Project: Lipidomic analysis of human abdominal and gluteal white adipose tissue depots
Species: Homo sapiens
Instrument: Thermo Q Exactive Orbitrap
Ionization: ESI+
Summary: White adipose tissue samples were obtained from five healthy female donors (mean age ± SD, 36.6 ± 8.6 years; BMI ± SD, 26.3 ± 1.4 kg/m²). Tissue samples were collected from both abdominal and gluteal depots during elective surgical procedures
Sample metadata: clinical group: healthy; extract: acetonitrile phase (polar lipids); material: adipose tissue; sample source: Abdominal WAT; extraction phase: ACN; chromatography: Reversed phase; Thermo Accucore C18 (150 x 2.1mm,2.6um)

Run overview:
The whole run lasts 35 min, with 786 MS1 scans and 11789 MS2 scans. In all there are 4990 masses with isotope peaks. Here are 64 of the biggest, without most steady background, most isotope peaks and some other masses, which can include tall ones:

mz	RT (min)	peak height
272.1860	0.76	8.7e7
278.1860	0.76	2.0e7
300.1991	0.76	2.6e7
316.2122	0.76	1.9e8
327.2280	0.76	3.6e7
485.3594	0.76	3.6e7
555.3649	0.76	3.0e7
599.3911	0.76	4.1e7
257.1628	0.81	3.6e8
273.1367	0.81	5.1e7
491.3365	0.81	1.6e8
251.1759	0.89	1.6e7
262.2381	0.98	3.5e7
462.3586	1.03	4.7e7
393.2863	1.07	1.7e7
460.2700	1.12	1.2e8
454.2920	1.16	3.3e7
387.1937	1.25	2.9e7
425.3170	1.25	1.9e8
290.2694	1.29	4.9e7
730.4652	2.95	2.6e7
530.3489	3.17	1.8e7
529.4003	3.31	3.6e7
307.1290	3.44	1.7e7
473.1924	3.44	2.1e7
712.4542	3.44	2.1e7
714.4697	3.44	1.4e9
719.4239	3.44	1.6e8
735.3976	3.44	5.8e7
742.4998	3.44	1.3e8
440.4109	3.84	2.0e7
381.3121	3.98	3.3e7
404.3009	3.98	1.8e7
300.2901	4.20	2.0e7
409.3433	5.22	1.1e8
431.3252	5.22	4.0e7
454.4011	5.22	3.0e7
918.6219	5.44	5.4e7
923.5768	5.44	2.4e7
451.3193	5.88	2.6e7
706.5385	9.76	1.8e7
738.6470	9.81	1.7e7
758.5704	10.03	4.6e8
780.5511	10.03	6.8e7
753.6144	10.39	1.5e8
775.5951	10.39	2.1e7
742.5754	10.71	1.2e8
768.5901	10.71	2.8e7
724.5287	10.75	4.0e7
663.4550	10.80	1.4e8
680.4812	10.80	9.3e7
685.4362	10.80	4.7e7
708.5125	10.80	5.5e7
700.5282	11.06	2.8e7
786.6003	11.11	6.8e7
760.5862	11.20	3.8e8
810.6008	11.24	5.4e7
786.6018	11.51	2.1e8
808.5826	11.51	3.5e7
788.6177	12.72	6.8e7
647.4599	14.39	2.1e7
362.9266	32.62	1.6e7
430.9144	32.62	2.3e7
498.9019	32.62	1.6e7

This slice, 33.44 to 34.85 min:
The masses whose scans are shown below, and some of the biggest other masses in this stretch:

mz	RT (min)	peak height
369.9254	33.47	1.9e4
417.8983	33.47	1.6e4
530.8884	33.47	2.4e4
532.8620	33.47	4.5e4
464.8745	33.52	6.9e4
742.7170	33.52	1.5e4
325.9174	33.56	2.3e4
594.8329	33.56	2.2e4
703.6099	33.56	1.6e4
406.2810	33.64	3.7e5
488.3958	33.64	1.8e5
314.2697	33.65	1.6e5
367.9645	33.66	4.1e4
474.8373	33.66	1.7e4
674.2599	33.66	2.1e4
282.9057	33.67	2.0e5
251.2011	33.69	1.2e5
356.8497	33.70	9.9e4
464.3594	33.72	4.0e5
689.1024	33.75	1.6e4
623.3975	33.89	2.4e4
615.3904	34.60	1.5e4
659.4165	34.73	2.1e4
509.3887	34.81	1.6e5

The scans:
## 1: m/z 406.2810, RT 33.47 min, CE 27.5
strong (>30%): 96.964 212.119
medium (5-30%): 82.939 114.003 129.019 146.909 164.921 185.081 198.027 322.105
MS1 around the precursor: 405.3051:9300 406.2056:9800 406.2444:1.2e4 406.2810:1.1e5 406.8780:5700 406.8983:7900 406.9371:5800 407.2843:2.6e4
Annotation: The ion is C20H40NO7+. This scan alone may not settle the call. Some main peaks are unassigned, so the spectrum may be mixed.

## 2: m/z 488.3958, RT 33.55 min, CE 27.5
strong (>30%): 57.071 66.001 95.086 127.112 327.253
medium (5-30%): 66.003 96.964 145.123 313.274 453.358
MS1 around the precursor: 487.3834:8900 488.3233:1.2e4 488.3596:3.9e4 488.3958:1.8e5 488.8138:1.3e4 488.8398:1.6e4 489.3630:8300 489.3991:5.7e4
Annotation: The ion is C27H54NO6+.

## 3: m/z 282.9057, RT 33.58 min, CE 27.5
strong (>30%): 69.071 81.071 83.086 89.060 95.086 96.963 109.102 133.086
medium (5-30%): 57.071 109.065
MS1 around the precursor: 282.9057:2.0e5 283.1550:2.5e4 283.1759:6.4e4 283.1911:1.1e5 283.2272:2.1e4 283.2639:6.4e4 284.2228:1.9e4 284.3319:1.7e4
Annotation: Low-mass fragments fit 81.071 C6H9+, 69.071 C5H9+. The spectrum may be mixed.

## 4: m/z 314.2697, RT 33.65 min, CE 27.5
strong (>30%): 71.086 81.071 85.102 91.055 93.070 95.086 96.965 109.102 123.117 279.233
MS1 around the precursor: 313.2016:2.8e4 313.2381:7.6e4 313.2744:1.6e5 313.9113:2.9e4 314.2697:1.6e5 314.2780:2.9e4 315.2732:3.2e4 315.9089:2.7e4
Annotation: Likely formula C18H32O3 ([M+NH4]+, ion C18H36NO3+). Estimated probability 0.83. The spectrum may be mixed.
Peaks: 279.233 C18H31O2+ (H2O + NH3 lost); 123.117 C9H15+; 109.102 C8H13+; 95.086 C7H11+; 93.070 C7H9+; 91.055 C7H7+; 85.102 C6H13+; 81.071 C6H9+; 71.086 C5H11+

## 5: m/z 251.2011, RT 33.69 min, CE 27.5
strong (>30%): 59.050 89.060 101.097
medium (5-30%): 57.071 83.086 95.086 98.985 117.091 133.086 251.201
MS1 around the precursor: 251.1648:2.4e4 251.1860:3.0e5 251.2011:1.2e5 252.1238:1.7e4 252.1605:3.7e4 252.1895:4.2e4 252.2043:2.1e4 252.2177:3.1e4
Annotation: Likely formula C16H26O2 ([M+H]+, ion C16H27O2+). Estimated probability 0.78. The spectrum may be mixed.
Peaks: 251.201 C16H27O2+ (precursor); 117.091 C6H13O2+; 101.097 C6H13O+; 95.086 C7H11+; 83.086 C6H11+; 59.050 C3H7O+; 57.071 C4H9+

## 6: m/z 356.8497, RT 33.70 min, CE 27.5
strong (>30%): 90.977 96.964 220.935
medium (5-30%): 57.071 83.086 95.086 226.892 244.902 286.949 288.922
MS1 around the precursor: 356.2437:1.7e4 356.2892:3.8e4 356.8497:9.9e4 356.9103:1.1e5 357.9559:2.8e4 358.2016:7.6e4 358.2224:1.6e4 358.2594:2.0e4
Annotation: Likely inorganic or metal-containing ion. Estimated probability 0.80. The spectrum may be mixed.

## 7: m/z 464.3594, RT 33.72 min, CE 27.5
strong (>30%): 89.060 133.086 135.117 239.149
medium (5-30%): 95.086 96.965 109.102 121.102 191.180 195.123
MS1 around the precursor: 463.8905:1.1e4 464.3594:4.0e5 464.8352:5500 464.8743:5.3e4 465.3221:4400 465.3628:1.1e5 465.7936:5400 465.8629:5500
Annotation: Tentative formulas, best first: C24H50NO7+, score 0.84. The first would be C24H46O7 as [M+NH4]+. Assuming C24H50NO7+: fragments: 239.149 C10H23O6+, 195.123 C8H19O5+, 191.180 C14H23+, 135.117 C10H15+, 121.102 C9H13+, 109.102 C8H13+, 95.086 C7H11+.

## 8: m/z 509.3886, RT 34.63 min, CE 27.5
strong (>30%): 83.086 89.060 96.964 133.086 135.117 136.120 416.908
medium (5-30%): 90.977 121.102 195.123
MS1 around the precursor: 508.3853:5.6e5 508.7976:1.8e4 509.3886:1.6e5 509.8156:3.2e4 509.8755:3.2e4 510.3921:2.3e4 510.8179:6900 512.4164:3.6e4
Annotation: Likely formula C26H50O8 ([M+NH4]+, ion C26H54NO8+). What was isolated is the M+1 isotope of that ion. Estimated probability 0.72.

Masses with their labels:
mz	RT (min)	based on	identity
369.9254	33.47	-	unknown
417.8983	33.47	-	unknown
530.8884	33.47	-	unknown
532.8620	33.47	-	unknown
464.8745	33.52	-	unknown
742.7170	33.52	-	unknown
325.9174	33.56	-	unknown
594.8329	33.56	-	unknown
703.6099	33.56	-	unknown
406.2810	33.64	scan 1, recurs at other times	probably C20H40NO7+ (the spectrum may be mixed) (perhaps background, or a peak's tail)
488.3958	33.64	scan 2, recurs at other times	probably C27H54NO6+ (perhaps background, or a peak's tail)
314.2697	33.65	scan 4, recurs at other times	probably C18H32O3 [M+NH4]+ (the spectrum may be mixed) (perhaps background, or a peak's tail)
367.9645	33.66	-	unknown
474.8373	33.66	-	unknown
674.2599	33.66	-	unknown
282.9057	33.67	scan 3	unknown
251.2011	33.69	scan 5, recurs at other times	probably C16H26O2 [M+H]+ (the spectrum may be mixed) (perhaps background, or a peak's tail)
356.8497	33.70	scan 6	probably an inorganic or metal-containing ion
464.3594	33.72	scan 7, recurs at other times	unknown (perhaps background, or a peak's tail)
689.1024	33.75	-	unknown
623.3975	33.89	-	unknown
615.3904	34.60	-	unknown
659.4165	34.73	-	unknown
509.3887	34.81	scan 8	perhaps an isotope peak of C26H54NO8+